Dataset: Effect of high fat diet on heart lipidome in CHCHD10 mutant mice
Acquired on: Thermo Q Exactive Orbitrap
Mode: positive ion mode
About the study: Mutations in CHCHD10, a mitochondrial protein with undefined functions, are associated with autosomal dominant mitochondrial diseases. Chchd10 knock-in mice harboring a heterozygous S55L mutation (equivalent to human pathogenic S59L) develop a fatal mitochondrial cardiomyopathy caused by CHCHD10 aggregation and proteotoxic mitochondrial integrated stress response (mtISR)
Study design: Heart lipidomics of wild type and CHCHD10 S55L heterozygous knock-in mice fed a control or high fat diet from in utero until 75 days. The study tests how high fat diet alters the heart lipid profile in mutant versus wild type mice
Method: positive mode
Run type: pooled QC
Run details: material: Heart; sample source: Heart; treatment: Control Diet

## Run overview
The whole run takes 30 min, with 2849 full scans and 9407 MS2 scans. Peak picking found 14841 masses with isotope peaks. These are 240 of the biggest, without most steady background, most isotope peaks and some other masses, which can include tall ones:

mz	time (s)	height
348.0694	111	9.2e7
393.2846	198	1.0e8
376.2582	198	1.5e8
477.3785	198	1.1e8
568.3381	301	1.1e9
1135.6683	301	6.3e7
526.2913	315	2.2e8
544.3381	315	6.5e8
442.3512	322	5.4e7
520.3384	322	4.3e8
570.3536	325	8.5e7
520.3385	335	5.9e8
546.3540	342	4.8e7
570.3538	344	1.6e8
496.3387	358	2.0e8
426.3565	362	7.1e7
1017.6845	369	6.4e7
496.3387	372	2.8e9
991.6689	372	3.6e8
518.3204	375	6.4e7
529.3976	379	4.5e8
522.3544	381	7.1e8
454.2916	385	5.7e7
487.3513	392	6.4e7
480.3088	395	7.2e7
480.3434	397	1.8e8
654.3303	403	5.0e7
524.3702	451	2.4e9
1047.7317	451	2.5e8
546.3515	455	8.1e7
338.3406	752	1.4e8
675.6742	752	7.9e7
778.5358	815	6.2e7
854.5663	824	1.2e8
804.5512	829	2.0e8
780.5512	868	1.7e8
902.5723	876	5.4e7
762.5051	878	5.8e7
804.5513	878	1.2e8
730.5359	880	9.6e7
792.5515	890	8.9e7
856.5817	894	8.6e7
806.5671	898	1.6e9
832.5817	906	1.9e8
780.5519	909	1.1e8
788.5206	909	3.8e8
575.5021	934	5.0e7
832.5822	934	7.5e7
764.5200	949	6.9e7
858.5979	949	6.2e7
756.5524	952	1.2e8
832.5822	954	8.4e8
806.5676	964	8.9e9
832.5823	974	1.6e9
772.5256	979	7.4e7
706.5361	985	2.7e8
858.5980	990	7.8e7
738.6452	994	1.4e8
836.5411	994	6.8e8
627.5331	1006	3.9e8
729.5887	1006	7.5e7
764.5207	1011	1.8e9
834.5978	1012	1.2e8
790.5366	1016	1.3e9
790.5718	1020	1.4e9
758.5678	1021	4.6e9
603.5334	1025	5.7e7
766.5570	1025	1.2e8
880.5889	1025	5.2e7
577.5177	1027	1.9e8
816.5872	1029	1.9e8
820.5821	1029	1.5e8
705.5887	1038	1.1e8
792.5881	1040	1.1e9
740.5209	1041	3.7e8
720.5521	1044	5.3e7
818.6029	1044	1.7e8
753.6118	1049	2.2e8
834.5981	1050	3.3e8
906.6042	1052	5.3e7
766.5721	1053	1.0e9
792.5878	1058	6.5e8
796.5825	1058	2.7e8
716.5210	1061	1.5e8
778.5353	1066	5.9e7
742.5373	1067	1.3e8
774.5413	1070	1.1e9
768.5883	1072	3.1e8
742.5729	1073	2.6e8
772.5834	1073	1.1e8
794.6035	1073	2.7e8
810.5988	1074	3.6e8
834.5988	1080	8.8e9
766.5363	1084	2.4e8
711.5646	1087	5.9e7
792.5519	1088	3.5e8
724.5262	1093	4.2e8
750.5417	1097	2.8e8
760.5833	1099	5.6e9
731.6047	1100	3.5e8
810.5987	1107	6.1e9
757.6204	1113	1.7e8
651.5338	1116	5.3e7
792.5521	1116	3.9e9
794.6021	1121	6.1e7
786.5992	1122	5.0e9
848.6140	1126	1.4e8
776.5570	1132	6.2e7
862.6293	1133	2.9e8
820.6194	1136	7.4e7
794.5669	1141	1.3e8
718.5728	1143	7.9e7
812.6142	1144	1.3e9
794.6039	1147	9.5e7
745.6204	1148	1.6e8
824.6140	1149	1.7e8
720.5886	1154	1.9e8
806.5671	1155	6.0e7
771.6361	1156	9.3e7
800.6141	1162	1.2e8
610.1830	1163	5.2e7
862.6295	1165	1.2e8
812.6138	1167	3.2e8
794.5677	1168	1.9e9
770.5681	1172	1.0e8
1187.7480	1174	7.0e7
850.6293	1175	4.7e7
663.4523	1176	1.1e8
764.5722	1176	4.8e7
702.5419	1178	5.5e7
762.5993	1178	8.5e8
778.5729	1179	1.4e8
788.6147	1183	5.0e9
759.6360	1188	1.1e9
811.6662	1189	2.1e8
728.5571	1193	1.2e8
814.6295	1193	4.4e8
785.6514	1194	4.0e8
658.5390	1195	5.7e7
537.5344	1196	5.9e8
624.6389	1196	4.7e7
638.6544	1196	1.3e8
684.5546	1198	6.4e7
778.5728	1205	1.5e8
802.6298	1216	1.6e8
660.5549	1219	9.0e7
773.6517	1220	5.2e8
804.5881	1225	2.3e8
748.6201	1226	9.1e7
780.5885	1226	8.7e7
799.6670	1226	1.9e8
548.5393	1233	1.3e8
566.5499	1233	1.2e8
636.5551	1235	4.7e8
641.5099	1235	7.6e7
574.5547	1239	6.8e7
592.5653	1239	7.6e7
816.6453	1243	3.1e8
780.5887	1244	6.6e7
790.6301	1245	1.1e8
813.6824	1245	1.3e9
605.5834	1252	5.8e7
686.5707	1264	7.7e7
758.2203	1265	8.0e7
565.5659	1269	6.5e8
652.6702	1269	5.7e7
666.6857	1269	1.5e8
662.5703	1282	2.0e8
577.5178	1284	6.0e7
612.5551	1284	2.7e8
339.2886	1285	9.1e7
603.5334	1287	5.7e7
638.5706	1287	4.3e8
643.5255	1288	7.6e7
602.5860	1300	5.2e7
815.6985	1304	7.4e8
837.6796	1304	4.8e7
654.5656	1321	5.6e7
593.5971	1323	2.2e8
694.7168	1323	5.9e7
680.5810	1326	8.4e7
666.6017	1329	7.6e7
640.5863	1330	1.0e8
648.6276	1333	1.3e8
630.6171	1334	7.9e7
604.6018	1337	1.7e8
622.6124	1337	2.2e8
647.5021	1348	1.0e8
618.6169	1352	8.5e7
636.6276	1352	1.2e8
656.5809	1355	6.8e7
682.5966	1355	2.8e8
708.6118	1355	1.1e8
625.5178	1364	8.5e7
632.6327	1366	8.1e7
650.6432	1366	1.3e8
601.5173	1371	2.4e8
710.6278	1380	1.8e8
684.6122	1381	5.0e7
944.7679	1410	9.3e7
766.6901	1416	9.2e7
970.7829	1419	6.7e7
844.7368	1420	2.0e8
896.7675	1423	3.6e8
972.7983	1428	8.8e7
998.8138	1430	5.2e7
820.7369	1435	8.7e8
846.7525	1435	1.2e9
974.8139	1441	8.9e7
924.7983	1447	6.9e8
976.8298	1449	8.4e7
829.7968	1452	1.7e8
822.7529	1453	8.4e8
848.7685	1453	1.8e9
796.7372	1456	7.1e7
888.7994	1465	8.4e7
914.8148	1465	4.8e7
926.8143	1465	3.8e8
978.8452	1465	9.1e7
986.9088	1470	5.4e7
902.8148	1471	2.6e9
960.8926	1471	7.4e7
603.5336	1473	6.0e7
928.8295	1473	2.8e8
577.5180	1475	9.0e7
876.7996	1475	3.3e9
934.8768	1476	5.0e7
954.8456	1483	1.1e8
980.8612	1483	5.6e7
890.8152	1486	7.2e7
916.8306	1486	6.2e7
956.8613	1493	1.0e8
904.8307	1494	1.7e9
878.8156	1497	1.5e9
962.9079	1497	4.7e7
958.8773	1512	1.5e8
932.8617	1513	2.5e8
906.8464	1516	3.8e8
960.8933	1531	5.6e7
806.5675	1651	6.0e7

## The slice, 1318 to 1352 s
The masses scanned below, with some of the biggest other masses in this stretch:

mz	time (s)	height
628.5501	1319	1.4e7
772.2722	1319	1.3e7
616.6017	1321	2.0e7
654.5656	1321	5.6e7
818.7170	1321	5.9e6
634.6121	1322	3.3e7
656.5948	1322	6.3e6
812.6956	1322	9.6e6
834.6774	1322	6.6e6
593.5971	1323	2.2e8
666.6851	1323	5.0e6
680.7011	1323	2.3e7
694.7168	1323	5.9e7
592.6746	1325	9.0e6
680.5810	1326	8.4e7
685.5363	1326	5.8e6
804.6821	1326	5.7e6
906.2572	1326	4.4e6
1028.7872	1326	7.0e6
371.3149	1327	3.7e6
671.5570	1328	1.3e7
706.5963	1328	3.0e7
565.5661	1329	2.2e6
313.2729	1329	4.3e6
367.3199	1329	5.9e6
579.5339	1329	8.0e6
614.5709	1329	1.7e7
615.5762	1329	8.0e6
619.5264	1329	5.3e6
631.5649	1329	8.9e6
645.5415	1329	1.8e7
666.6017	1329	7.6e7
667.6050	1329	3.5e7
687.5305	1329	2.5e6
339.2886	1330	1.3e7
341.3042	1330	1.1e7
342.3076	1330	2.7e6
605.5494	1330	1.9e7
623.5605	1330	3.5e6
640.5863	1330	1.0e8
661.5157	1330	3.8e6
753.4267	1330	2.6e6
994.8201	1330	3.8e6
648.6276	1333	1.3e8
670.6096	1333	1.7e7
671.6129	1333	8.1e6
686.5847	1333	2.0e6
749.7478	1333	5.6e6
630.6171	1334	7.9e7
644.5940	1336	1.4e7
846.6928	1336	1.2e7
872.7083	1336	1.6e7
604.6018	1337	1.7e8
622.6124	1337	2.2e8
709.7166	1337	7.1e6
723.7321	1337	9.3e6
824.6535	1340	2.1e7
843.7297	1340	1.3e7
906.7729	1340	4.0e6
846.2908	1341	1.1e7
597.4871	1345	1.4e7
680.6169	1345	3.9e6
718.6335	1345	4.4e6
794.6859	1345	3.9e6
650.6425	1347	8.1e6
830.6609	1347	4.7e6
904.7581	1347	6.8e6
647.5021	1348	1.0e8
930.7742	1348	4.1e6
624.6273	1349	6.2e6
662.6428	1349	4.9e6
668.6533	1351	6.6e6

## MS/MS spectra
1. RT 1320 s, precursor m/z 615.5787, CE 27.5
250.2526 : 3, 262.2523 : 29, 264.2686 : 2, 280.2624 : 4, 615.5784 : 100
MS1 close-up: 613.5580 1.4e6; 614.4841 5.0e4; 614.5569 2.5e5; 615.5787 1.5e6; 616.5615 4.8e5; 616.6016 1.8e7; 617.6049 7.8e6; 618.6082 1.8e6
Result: [M+Na]+ of C38H76N2O2; a weak lead is CCCCCCCCCCCCCCCCCC(=O)NCCNC(=O)CCCCCCCCCCCCCCCCC or something close to it. Confidence 0.65. Likely class: Fatty Acyls. This ion alone may not settle the call.
Assigned peaks:
- 615.5784 C38H76N2NaO2+ (precursor)
- 280.2624 C18H34NO+
- 264.2686 C18H34N+
- 262.2523 C18H32N+
- 250.2526 C17H32N+

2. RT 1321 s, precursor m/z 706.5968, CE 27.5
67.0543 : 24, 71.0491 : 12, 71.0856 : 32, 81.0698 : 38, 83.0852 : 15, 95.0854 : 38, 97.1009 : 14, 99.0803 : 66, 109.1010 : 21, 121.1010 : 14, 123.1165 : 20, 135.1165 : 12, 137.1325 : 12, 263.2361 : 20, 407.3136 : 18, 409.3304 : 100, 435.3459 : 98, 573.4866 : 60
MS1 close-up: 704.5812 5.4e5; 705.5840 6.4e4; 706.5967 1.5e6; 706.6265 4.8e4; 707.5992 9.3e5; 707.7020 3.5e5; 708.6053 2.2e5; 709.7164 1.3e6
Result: The ion is C43H80NO6+. Confidence 0.98. Likely class: Glycerolipids.
Assigned peaks:
- 573.4866 C37H65O4+
- 435.3459 C27H47O4+
- 409.3304 C25H45O4+
- 407.3136 C25H43O4+
- 263.2361 C18H31O+
- 137.1325 C10H17+
- 135.1165 C10H15+
- 123.1165 C9H15+
- 121.1010 C9H13+
- 109.1010 C8H13+
- 99.0803 C6H11O+
- 97.1009 C7H13+
- 95.0854 C7H11+
- 83.0852 C6H11+
- 81.0698 C6H9+
- 71.0856 C5H11+
- 71.0491 C4H7O+
- 67.0543 C5H7+

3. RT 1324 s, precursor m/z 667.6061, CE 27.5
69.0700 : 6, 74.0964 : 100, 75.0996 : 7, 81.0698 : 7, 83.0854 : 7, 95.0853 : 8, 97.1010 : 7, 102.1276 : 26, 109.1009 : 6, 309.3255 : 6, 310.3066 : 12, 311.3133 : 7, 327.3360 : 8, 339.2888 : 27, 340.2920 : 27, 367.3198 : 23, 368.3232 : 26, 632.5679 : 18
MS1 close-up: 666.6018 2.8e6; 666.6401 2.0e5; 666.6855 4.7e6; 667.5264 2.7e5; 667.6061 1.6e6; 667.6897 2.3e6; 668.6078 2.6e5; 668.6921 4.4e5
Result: Ion formula probably C41H80NO5+. The selected precursor is its M+1 isotope peak. Confidence 0.82. The spectrum may be mixed.

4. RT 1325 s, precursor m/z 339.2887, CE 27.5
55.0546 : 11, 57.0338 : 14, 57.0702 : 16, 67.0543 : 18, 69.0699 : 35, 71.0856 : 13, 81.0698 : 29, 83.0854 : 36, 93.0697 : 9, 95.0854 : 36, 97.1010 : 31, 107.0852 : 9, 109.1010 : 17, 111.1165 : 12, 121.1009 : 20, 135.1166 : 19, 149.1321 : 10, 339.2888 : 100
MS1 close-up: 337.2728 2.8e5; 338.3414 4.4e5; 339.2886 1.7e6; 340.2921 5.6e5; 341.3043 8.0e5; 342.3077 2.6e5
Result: The ion is C21H39O3+. Confidence 1.00. Likely class: Glycerolipids. May be an in-source fragment.
Assigned peaks:
- 339.2888 C21H39O3+ (precursor)
- 149.1321 C11H17+
- 135.1166 C10H15+
- 121.1009 C9H13+
- 111.1165 C8H15+
- 109.1010 C8H13+
- 107.0852 C8H11+
- 97.1010 C7H13+
- 95.0854 C7H11+
- 93.0697 C7H9+
- 83.0854 C6H11+
- 81.0698 C6H9+
- 71.0856 C5H11+
- 69.0699 C5H9+
- 67.0543 C5H7+
- 57.0702 C4H9+
- 57.0338 C3H5O+
- 55.0546 C4H7+

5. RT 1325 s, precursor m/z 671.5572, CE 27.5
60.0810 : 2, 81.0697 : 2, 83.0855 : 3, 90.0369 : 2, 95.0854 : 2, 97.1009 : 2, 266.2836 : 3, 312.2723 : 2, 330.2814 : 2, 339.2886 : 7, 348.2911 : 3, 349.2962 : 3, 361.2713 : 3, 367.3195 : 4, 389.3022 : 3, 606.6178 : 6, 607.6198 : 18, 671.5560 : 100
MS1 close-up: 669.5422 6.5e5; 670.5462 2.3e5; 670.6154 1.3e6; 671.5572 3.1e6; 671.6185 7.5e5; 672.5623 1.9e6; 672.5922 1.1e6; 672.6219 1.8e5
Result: The ion is C41H76NaO5+. This ion alone may not settle the call.

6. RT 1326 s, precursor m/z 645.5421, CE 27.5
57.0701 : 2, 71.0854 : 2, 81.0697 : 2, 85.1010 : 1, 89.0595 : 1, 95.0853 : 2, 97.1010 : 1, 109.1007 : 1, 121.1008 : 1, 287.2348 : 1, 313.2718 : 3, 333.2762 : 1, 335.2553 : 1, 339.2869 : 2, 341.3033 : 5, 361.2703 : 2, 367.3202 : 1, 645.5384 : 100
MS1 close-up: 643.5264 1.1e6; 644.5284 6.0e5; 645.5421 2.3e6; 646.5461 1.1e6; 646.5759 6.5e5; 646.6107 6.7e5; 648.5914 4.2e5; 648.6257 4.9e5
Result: Ion formula probably C39H74NaO5+.
Assigned peaks:
- 645.5384 C39H74NaO5+ (precursor)
- 367.3202 C23H43O3+
- 361.2703 C21H38NaO3+
- 341.3033 C21H41O3+
- 339.2869 C19H40NaO3+
- 335.2553 C19H36NaO3+
- 333.2762 C20H38NaO2+
- 287.2348 C18H32NaO+
- 121.1008 C9H13+
- 109.1007 C8H13+
- 97.1010 C7H13+
- 95.0853 C7H11+
- 85.1010 C6H13+
- 81.0697 C6H9+
- 71.0854 C5H11+
- 57.0701 C4H9+

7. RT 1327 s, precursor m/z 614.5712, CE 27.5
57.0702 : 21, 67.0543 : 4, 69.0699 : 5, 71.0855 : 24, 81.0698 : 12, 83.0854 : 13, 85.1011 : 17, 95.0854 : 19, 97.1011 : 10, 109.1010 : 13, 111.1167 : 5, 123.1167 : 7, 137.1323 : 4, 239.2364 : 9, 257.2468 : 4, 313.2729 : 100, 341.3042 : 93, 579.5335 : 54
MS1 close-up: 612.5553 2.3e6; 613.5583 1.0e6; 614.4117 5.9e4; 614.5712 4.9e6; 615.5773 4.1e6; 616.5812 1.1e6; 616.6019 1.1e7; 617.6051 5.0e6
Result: Lipid: DG 16:0_18:0 (C37H72O5, [M+NH4]+).
Assigned peaks:
- 579.5335 C37H71O4+ (loss of H2O + NH3)
- 341.3042 C21H41O3+
- 313.2729 C19H37O3+
- 257.2468 C16H33O2+
- 239.2364 C16H31O+
- 137.1323 C10H17+
- 123.1167 C9H15+
- 111.1167 C8H15+
- 109.1010 C8H13+
- 97.1011 C7H13+
- 95.0854 C7H11+
- 85.1011 C6H13+
- 83.0854 C6H11+
- 81.0698 C6H9+
- 71.0855 C5H11+
- 69.0699 C5H9+
- 67.0543 C5H7+
- 57.0702 C4H9+

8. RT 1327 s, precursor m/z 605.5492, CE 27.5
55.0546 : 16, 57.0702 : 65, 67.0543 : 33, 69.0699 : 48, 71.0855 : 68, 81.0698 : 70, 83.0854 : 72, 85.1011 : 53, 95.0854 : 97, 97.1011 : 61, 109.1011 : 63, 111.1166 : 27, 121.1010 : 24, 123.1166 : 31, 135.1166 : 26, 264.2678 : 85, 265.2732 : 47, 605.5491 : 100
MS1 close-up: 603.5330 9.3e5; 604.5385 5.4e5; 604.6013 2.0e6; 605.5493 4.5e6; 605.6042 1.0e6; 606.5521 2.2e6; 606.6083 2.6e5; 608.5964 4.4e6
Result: C39H73O4+; most likely C39H74O5 as [M+H-H2O]+. No structure assigned. Confidence 0.91. Likely class: Glycerolipids. A better scan would help confirm this.
Assigned peaks:
- 605.5491 C39H73O4+ (precursor)
- 135.1166 C10H15+
- 123.1166 C9H15+
- 121.1010 C9H13+
- 111.1166 C8H15+
- 109.1011 C8H13+
- 97.1011 C7H13+
- 95.0854 C7H11+
- 85.1011 C6H13+
- 83.0854 C6H11+
- 81.0698 C6H9+
- 71.0855 C5H11+
- 69.0699 C5H9+
- 67.0543 C5H7+
- 57.0702 C4H9+
- 55.0546 C4H7+

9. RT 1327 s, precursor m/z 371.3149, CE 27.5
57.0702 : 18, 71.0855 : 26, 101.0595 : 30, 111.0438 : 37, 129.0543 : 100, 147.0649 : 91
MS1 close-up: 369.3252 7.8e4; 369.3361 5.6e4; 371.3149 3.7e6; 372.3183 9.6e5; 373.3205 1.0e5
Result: [M+H]+, C22H42O4, C(=O)(CCCCC(=O)OCC(CC)CCCC)OCC(CC)CCCC, Di(2-ethylhexyl) adipate [level 2]. (Fatty Acyls).
Assigned peaks:
- 147.0649 C6H11O4+
- 129.0543 C6H9O3+
- 111.0438 C6H7O2+
- 101.0595 C5H9O2+
- 71.0855 C5H11+
- 57.0702 C4H9+ (piece *CCCC)

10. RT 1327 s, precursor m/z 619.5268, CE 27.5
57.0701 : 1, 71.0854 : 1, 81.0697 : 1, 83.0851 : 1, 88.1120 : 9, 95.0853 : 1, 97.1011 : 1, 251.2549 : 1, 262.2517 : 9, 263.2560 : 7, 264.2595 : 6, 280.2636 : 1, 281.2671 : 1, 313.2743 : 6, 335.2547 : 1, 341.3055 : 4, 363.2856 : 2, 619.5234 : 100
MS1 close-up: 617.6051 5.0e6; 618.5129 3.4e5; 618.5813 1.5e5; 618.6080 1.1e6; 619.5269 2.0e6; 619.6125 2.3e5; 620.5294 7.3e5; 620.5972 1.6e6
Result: Appears at about the same time as scan 7, and the two masses fit one molecule, C37H72O5, as [M+NH4]+ there and [M+Na]+ here. That would make the ion C37H72NaO5+.

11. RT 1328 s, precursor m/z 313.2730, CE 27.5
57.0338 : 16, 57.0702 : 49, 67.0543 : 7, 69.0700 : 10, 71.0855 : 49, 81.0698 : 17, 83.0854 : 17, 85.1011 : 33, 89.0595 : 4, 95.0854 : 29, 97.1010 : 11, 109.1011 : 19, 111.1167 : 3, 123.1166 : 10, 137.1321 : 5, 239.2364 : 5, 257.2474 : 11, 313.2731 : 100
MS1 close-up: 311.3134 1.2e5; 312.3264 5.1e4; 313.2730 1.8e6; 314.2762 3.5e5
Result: The ion is C19H37O3+. Confidence 1.00. Likely class: Glycerolipids.
Assigned peaks:
- 313.2731 C19H37O3+ (precursor)
- 257.2474 C16H33O2+ (loss of C3H4O)
- 239.2364 C16H31O+ (loss of C3H6O2)
- 137.1321 C10H17+
- 123.1166 C9H15+
- 111.1167 C8H15+
- 109.1011 C8H13+
- 97.1010 C7H13+
- 95.0854 C7H11+
- 85.1011 C6H13+
- 83.0854 C6H11+
- 81.0698 C6H9+
- 71.0855 C5H11+
- 69.0700 C5H9+
- 67.0543 C5H7+
- 57.0702 C4H9+
- 57.0338 C3H5O+

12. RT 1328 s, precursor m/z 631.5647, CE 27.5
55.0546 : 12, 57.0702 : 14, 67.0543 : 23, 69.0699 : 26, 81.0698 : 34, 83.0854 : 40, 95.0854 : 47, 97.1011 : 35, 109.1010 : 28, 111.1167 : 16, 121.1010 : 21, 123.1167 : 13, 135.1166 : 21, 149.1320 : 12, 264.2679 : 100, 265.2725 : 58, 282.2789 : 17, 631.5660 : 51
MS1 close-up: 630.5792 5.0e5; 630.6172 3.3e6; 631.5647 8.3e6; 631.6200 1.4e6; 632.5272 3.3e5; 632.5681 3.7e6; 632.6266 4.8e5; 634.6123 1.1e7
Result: Appears at about the same time as scan 5, and together they fit one molecule, C41H76O5, as [M+Na]+ there and [M+H-H2O]+ here. That would make the ion C41H75O4+.
Assigned peaks:
- 631.5660 C41H75O4+ (precursor)
- 149.1320 C11H17+
- 135.1166 C10H15+
- 123.1167 C9H15+
- 121.1010 C9H13+
- 111.1167 C8H15+
- 109.1010 C8H13+
- 97.1011 C7H13+
- 95.0854 C7H11+
- 83.0854 C6H11+
- 81.0698 C6H9+
- 69.0699 C5H9+
- 67.0543 C5H7+
- 57.0702 C4H9+
- 55.0546 C4H7+

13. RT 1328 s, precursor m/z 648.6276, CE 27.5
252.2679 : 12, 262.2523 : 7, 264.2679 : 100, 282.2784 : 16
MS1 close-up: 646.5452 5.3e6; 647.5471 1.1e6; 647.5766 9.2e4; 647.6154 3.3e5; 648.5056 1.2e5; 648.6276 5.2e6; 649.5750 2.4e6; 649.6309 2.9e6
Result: Level 3: Cer 18:1;O2/24:1 | C42H81NO3 | [M+H]+.
Assigned peaks:
- 282.2784 C18H36NO+
- 264.2679 C18H34N+
- 262.2523 C18H32N+
- 252.2679 C17H34N+

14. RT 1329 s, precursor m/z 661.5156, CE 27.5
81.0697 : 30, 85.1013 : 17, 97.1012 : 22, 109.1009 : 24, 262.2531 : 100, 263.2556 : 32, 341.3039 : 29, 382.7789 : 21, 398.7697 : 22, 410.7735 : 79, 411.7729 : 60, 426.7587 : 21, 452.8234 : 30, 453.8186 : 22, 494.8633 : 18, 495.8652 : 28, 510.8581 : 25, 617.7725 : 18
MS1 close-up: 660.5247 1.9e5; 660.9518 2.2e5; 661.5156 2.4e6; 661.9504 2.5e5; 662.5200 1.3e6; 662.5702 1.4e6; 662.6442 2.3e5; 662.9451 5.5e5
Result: Comes out with scan 6, and the two masses fit one molecule, C39H74O5, as [M+Na]+ there and [M+K]+ here. So this ion is probably C39H74KO5+.

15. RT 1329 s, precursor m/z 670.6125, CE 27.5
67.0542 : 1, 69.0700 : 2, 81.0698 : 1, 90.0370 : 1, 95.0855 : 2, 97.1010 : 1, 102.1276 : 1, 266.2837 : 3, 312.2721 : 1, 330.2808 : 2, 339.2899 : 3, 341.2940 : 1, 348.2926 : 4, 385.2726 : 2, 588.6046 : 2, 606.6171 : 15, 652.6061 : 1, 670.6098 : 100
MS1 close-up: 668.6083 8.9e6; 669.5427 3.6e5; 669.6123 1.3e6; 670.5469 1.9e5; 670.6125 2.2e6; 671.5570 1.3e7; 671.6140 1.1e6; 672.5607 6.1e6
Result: Appears at about the same time as scan 13, and the two masses fit one molecule, C42H81NO3, as [M+H]+ there and [M+Na]+ here. Tentatively the lipid Cer 42:2;O2 (C42H81NO3, [M+Na]+). This ion alone may not settle the call. Confidence 0.52.
Assigned peaks:
- 670.6098 C42H81NNaO3+ (precursor)
- 606.6171 C40H80NO2+ (loss of C2HNaO)
- 588.6046 C38H79NNaO+ (loss of C4H2O2)
- 339.2899 C21H39O3+
- 266.2837 C18H36N+
- 102.1276 C6H16N+
- 97.1010 C7H13+
- 95.0855 C7H11+
- 81.0698 C6H9+
- 69.0700 C5H9+
- 67.0542 C5H7+

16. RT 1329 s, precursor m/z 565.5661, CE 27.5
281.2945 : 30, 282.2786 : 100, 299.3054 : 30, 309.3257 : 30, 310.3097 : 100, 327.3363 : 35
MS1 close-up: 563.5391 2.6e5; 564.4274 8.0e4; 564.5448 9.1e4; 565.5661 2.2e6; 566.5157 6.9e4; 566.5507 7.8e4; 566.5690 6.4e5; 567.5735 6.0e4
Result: Likely N-[2-(hexadecanoylamino)ethyl]octadecanamide, CCCCCCCCCCCCCCCCCC(=O)NCCNC(=O)CCCCCCCCCCCCCCC or a close isomer (C36H72N2O2, [M+H]+). Confidence 0.73. Likely class: Fatty Acyls.
Assigned peaks:
- 327.3363 C20H43N2O+
- 310.3097 C20H40NO+
- 309.3257 C20H41N2+
- 299.3054 C18H39N2O+
- 282.2786 C18H36NO+
- 281.2945 C18H37N2+

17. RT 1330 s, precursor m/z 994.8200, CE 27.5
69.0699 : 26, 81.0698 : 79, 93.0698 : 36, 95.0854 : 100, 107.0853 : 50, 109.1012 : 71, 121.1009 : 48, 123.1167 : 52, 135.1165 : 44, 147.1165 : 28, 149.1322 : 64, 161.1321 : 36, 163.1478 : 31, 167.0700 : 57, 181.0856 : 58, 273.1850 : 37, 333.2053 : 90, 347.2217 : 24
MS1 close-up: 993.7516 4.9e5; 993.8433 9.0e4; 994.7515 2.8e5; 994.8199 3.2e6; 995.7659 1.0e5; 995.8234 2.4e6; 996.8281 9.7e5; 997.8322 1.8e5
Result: By mass alone: 163.1478 C12H19+, 161.1321 C12H17+, 149.1322 C11H17+, 147.1165 C11H15+, 135.1165 C10H15+, 123.1167 C9H15+, 121.1009 C9H13+, 109.1012 C8H13+, 107.0853 C8H11+, 95.0854 C7H11+, 93.0698 C7H9+, 81.0698 C6H9+, 69.0699 C5H9+.

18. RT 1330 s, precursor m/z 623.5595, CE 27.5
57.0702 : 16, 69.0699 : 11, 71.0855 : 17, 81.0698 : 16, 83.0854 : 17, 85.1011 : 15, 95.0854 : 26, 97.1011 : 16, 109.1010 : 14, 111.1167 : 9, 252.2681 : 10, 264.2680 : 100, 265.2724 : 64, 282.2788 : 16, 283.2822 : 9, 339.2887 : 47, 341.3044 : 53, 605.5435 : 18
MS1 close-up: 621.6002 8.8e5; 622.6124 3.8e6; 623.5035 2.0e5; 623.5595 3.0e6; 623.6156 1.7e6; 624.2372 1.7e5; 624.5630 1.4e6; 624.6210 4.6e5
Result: Elutes with scan 8, and together they fit one molecule, C39H74O5, as [M+H-H2O]+ there and [M+H]+ here. That would make the ion C39H75O5+.
Assigned peaks:
- 341.3044 C21H41O3+
- 339.2887 C21H39O3+
- 111.1167 C8H15+
- 109.1010 C8H13+
- 97.1011 C7H13+
- 95.0854 C7H11+
- 85.1011 C6H13+
- 83.0854 C6H11+
- 81.0698 C6H9+
- 71.0855 C5H11+
- 69.0699 C5H9+
- 57.0702 C4H9+

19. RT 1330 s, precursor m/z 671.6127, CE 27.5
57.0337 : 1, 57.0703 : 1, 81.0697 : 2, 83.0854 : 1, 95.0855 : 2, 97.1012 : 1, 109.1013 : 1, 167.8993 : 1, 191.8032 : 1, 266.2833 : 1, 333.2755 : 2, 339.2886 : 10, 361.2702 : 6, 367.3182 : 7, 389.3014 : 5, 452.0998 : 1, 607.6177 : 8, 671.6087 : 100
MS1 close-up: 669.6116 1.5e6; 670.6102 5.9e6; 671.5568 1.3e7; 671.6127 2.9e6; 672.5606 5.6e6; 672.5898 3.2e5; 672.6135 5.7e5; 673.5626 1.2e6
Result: By mass alone: 109.1013 C8H13+, 97.1012 C7H13+, 95.0855 C7H11+, 83.0854 C6H11+, 81.0697 C6H9+, 57.0703 C4H9+, 57.0337 C3H5O+. The spectrum may be mixed.

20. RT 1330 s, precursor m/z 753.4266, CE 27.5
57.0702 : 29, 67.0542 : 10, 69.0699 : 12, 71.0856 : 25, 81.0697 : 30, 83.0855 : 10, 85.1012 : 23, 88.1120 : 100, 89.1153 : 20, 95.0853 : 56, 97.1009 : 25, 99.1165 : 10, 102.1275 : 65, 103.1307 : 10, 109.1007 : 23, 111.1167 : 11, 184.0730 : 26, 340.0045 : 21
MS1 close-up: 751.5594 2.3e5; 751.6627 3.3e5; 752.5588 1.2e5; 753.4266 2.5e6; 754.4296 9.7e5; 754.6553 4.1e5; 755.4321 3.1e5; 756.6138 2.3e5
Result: By mass alone: 111.1167 C8H15+, 109.1007 C8H13+, 102.1275 C6H16N+, 99.1165 C7H15+, 97.1009 C7H13+, 95.0853 C7H11+, 88.1120 C5H14N+, 85.1012 C6H13+, 83.0855 C6H11+, 81.0697 C6H9+, 71.0856 C5H11+, 69.0699 C5H9+, 67.0542 C5H7+, 57.0702 C4H9+.

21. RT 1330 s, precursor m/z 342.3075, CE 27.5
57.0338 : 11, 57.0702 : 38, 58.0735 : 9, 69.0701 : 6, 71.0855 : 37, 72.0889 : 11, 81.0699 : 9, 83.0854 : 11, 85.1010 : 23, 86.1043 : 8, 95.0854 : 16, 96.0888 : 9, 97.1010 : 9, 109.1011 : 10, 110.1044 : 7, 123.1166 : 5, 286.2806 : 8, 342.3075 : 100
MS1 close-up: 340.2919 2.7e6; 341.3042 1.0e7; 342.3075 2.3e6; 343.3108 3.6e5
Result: Likely the lipid MG 18:0 (C21H42O4, [M+H-H2O]+). The selected precursor is its M+1 isotope peak. Confidence 0.73.

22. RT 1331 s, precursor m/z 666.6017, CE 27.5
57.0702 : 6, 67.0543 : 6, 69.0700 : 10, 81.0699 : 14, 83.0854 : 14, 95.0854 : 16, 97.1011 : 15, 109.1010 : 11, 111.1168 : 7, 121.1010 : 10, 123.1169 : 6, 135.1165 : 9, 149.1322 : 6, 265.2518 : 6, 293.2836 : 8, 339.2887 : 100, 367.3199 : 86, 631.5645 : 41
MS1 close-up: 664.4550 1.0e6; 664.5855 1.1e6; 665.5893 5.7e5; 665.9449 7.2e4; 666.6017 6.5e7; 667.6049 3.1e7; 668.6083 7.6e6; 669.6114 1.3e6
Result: Appears at about the same time as scan 5, and together they fit one molecule, C41H76O5, as [M+Na]+ there and [M+NH4]+ here. DG 18:1_20:1, C41H76O5, [M+NH4]+; diacylglycerol by its class-specific fragments. Chain lengths come from the fragments; sn-positions and double-bond positions are open.
Assigned peaks:
- 631.5645 C41H75O4+ (loss of H2O + NH3)
- 367.3199 C23H43O3+
- 339.2887 C21H39O3+
- 293.2836 C20H37O+
- 265.2518 C18H33O+
- 149.1322 C11H17+
- 135.1165 C10H15+
- 123.1169 C9H15+
- 121.1010 C9H13+
- 111.1168 C8H15+
- 109.1010 C8H13+
- 97.1011 C7H13+
- 95.0854 C7H11+
- 83.0854 C6H11+
- 81.0699 C6H9+
- 69.0700 C5H9+
- 67.0543 C5H7+
- 57.0702 C4H9+

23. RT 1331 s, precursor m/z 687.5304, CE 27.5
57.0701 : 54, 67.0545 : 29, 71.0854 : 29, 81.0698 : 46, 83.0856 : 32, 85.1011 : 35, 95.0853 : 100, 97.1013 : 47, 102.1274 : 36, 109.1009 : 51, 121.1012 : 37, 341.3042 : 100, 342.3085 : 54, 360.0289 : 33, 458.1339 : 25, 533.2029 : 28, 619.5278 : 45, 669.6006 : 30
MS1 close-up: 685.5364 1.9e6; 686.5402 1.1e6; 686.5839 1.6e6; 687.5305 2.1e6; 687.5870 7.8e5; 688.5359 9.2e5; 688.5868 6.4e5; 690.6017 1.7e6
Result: By mass alone: 121.1012 C9H13+, 109.1009 C8H13+, 102.1274 C6H16N+, 97.1013 C7H13+, 95.0853 C7H11+, 85.1011 C6H13+, 83.0856 C6H11+, 81.0698 C6H9+, 71.0854 C5H11+, 67.0545 C5H7+, 57.0701 C4H9+.

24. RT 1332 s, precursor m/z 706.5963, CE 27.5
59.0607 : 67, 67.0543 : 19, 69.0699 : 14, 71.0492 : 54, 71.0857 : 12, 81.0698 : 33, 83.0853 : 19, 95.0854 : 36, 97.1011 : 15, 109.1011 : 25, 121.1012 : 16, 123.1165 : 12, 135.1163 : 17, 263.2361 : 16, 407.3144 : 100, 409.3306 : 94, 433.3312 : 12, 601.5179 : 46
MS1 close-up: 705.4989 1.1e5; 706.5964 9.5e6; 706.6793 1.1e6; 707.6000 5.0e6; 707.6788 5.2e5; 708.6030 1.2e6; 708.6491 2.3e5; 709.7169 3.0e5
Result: C43H80NO6+; most likely C43H76O6 as [M+NH4]+. No structure assigned. Confidence 0.89. Likely class: Glycerolipids.
Assigned peaks:
- 601.5179 C39H69O4+
- 433.3312 C27H45O4+
- 409.3306 C25H45O4+
- 407.3144 C25H43O4+
- 263.2361 C18H31O+
- 135.1163 C10H15+
- 123.1165 C9H15+
- 121.1012 C9H13+
- 109.1011 C8H13+
- 97.1011 C7H13+
- 95.0854 C7H11+
- 83.0853 C6H11+
- 81.0698 C6H9+
- 71.0857 C5H11+
- 71.0492 C4H7O+
- 69.0699 C5H9+
- 67.0543 C5H7+

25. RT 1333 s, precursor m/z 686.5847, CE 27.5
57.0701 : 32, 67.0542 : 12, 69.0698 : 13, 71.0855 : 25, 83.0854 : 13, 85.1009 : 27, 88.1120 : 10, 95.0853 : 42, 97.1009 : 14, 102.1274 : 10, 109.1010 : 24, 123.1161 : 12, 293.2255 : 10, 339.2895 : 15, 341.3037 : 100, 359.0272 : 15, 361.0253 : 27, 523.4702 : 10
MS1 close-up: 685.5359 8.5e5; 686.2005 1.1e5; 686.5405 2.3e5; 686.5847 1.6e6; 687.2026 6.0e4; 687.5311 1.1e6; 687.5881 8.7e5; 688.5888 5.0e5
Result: Comes out with scan 13, and the two masses fit one molecule, C42H81NO3, as [M+H]+ there and [M+K]+ here. Tentatively the lipid Cer 42:2;O2 (C42H81NO3, [M+K]+). This ion alone may not settle the call. Confidence 0.52.
Assigned peaks:
- 341.3037 C21H41O3+
- 339.2895 C21H39O3+
- 123.1161 C9H15+
- 109.1010 C8H13+
- 102.1274 C6H16N+
- 97.1009 C7H13+
- 95.0853 C7H11+
- 88.1120 C5H14N+
- 85.1009 C6H13+
- 83.0854 C6H11+
- 71.0855 C5H11+
- 69.0698 C5H9+
- 67.0542 C5H7+
- 57.0701 C4H9+

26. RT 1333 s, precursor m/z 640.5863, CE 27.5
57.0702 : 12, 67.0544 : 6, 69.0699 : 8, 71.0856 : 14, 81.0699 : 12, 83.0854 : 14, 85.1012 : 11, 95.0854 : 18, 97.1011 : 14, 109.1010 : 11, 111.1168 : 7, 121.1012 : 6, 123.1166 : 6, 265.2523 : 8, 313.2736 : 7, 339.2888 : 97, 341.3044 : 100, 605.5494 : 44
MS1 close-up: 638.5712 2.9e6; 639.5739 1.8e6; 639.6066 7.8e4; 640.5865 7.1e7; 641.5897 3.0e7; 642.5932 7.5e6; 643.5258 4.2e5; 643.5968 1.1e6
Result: Appears at about the same time as scan 8, and together they fit one molecule, C39H74O5, as [M+H-H2O]+ there and [M+NH4]+ here. Level 3: DG 18:0_18:1 | C39H74O5 | [M+NH4]+.
Assigned peaks:
- 605.5494 C39H73O4+ (loss of H2O + NH3)
- 341.3044 C21H41O3+
- 339.2888 C21H39O3+
- 313.2736 C19H37O3+
- 265.2523 C18H33O+
- 123.1166 C9H15+
- 121.1012 C9H13+
- 111.1168 C8H15+
- 109.1010 C8H13+
- 97.1011 C7H13+
- 95.0854 C7H11+
- 85.1012 C6H13+
- 83.0854 C6H11+
- 81.0699 C6H9+
- 71.0856 C5H11+
- 69.0699 C5H9+
- 67.0544 C5H7+
- 57.0702 C4H9+

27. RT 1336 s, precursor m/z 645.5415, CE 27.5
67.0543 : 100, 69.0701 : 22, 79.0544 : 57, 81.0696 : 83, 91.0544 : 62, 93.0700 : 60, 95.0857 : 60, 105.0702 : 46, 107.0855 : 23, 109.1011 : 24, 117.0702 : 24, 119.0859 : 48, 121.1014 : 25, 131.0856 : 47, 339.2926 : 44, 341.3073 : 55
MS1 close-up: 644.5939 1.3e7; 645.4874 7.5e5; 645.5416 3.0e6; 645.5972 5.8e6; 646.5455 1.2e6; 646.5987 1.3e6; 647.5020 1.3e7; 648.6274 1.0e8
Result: Appears at about the same time as scan 26, and together they fit one molecule, C39H74O5, as [M+NH4]+ there and [M+Na]+ here. That would make the ion C39H74NaO5+.
Assigned peaks:
- 131.0856 C10H11+
- 121.1014 C9H13+
- 119.0859 C9H11+
- 117.0702 C9H9+
- 109.1011 C8H13+
- 107.0855 C8H11+
- 105.0702 C8H9+
- 95.0857 C7H11+
- 93.0700 C7H9+
- 91.0544 C7H7+
- 81.0696 C6H9+
- 79.0544 C6H7+
- 69.0701 C5H9+
- 67.0543 C5H7+

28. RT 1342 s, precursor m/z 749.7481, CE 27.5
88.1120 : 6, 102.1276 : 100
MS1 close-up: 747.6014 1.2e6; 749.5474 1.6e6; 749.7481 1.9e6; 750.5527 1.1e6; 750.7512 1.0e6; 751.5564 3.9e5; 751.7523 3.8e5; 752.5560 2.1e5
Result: Ranked ion formulas (unconfirmed): C48H97N2O3+ 0.82. If right, neutral C48H96N2O3, [M+H]+. Assuming C48H97N2O3+: peaks explained: 102.1276 C6H16N+, 88.1120 C5H14N+.

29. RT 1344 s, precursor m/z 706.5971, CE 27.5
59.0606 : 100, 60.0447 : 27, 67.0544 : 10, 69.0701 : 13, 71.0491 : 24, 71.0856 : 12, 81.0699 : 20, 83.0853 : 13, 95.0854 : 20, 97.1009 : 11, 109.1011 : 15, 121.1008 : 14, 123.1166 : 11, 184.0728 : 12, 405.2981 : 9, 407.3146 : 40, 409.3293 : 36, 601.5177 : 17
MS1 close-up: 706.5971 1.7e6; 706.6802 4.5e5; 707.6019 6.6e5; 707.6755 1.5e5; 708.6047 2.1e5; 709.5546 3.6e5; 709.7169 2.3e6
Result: Ion formula probably C43H80NO6+. Confidence 0.89. Likely class: Glycerolipids.
Assigned peaks:
- 601.5177 C39H69O4+
- 409.3293 C25H45O4+
- 407.3146 C25H43O4+
- 405.2981 C25H41O4+
- 123.1166 C9H15+
- 121.1008 C9H13+
- 109.1011 C8H13+
- 97.1009 C7H13+
- 95.0854 C7H11+
- 83.0853 C6H11+
- 81.0699 C6H9+
- 71.0856 C5H11+
- 71.0491 C4H7O+
- 69.0701 C5H9+
- 67.0544 C5H7+

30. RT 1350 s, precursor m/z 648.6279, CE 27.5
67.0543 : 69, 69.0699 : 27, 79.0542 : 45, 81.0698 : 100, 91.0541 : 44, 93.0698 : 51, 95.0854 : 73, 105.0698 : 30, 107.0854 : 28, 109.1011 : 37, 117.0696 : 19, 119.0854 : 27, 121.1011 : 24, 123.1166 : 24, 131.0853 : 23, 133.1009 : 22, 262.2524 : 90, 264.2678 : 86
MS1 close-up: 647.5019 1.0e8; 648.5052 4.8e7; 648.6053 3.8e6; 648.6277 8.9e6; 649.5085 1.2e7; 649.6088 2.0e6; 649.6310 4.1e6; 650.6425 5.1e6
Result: Likely the lipid Cer 42:2;O2 (C42H81NO3, [M+H]+). Confidence 0.89. The spectrum may be mixed.
Assigned peaks:
- 264.2678 C18H34N+
- 262.2524 C18H32N+
- 133.1009 C10H13+
- 131.0853 C10H11+
- 123.1166 C9H15+
- 121.1011 C9H13+
- 119.0854 C9H11+
- 117.0696 C9H9+
- 109.1011 C8H13+
- 107.0854 C8H11+
- 105.0698 C8H9+
- 95.0854 C7H11+
- 93.0698 C7H9+
- 91.0541 C7H7+
- 81.0698 C6H9+
- 79.0542 C6H7+
- 69.0699 C5H9+
- 67.0543 C5H7+

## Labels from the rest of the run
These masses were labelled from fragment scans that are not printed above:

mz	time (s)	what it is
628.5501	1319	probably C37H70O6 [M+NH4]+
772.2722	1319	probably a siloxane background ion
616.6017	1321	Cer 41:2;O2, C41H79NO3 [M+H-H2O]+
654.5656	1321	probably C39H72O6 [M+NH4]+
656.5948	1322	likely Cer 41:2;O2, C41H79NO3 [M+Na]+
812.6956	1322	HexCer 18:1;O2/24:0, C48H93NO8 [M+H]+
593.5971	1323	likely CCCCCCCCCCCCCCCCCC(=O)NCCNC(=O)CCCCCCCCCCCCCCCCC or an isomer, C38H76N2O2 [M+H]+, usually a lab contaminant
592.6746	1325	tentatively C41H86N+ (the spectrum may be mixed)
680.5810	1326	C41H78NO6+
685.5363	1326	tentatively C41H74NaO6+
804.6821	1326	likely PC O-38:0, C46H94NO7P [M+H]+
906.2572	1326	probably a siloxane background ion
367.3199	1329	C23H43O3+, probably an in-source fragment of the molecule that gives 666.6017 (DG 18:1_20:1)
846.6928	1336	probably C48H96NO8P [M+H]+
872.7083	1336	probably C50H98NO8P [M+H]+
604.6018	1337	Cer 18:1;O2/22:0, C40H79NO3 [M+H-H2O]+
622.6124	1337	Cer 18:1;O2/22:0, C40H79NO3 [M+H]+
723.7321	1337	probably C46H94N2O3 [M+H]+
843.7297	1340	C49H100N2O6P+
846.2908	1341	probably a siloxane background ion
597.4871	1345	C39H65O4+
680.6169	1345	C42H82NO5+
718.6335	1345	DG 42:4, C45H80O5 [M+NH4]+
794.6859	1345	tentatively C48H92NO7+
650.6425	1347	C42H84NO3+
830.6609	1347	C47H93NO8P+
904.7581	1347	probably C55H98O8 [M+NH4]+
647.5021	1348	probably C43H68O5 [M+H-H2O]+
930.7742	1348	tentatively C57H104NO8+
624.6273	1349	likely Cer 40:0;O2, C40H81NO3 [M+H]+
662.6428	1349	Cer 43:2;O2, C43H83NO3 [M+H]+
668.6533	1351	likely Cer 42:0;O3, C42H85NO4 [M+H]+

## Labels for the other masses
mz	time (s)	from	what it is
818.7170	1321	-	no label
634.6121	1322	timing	probably [M+H]+ of the molecule that gives 656.5948 (likely Cer 41:2;O2)
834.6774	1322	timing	probably [M+Na]+ of the molecule that gives 812.6956 (HexCer 18:1;O2/24:0)
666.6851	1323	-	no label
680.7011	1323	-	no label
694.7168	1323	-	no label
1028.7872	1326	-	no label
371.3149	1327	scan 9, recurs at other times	putatively Di(2-ethylhexyl) adipate, C22H42O4 [M+H]+, usually a lab contaminant (perhaps background, or a peak's tail)
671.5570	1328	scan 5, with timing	probably [M+Na]+ of the molecule that gives 666.6017 (DG 18:1_20:1)
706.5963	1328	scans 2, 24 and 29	probably C43H76O6 [M+NH4]+
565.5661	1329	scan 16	likely N-[2-(hexadecanoylamino)ethyl]octadecanamide or an isomer, C36H72N2O2 [M+H]+, usually a lab contaminant
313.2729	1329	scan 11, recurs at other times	C19H37O3+ (perhaps background, or a peak's tail)
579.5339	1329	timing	probably [M+H-H2O]+ of the molecule that gives 614.5709 (DG 16:0_18:0)
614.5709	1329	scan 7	DG 16:0_18:0, C37H72O5 [M+NH4]+
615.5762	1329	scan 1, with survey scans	probably an isotope peak of 614.5709, and not the ion that its scan alone suggests
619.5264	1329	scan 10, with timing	probably [M+Na]+ of the molecule that gives 614.5709 (DG 16:0_18:0)
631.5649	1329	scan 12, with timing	probably [M+H-H2O]+ of the molecule that gives 666.6017 (DG 18:1_20:1)
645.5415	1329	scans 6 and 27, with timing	probably [M+Na]+ of the molecule that gives 640.5863 (DG 18:0_18:1)
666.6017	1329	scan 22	DG 18:1_20:1, C41H76O5 [M+NH4]+
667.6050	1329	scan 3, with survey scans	probably an isotope peak of 666.6017
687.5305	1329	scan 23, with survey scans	probably an isotope peak of 685.5363
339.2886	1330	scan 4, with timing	C21H39O3+, probably an in-source fragment of the molecule that gives 640.5863 (DG 18:0_18:1)
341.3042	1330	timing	probably an in-source fragment of the molecule that gives 640.5863 (DG 18:0_18:1)
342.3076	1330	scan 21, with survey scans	probably an isotope peak of 341.3042
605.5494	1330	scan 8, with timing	probably [M+H-H2O]+ of the molecule that gives 640.5863 (DG 18:0_18:1)
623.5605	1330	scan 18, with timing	probably [M+H]+ of the molecule that gives 640.5863 (DG 18:0_18:1)
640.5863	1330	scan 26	DG 18:0_18:1, C39H74O5 [M+NH4]+
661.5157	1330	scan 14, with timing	probably [M+K]+ of the molecule that gives 640.5863 (DG 18:0_18:1)
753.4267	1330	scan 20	no label
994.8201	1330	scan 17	no label
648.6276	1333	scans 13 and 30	Cer 18:1;O2/24:1, C42H81NO3 [M+H]+
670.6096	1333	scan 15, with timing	probably [M+Na]+ of the molecule that gives 648.6276 (Cer 18:1;O2/24:1)
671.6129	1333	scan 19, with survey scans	probably an isotope peak of 670.6096
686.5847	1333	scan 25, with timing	probably [M+K]+ of the molecule that gives 648.6276 (Cer 18:1;O2/24:1)
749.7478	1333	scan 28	no label
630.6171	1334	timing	probably [M+H-H2O]+ of the molecule that gives 648.6276 (Cer 18:1;O2/24:1)
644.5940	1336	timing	probably [M+Na]+ of the molecule that gives 622.6124 (Cer 18:1;O2/22:0)
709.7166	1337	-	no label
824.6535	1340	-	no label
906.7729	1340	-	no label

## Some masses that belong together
- At 1322 s, 2 masses probably come from one molecule, HexCer 18:1;O2/24:0 (C48H93NO8): 812.6956 [M+H]+ and 834.6774 [M+Na]+.
- At 1322 s, 2 masses probably come from one molecule, likely Cer 41:2;O2 (C41H79NO3): 656.5948 [M+Na]+ and 634.6121 [M+H]+.
- At 1329 s, 4 masses probably come from one molecule, DG 18:1_20:1 (C41H76O5): 666.6017 [M+NH4]+, 671.5570 [M+Na]+, 631.5649 [M+H-H2O]+ and 367.3199 fragment.
- At 1329 s, 3 masses probably come from one molecule, DG 16:0_18:0 (C37H72O5): 614.5709 [M+NH4]+, 619.5264 [M+Na]+ and 579.5339 [M+H-H2O]+.
- At 1330 s, 7 masses probably come from one molecule, DG 18:0_18:1 (C39H74O5): 640.5863 [M+NH4]+, 623.5605 [M+H]+, 645.5415 [M+Na]+, 661.5157 [M+K]+, 605.5494 [M+H-H2O]+, 339.2886 fragment and 341.3042 fragment.
- At 1333 s, 4 masses probably come from one molecule, Cer 18:1;O2/24:1 (C42H81NO3): 648.6276 [M+H]+, 670.6096 [M+Na]+, 686.5847 [M+K]+ and 630.6171 [M+H-H2O]+.
- At 1337 s, 2 masses probably come from one molecule, Cer 18:1;O2/22:0 (C40H79NO3): 622.6124 [M+H]+ and 644.5940 [M+Na]+.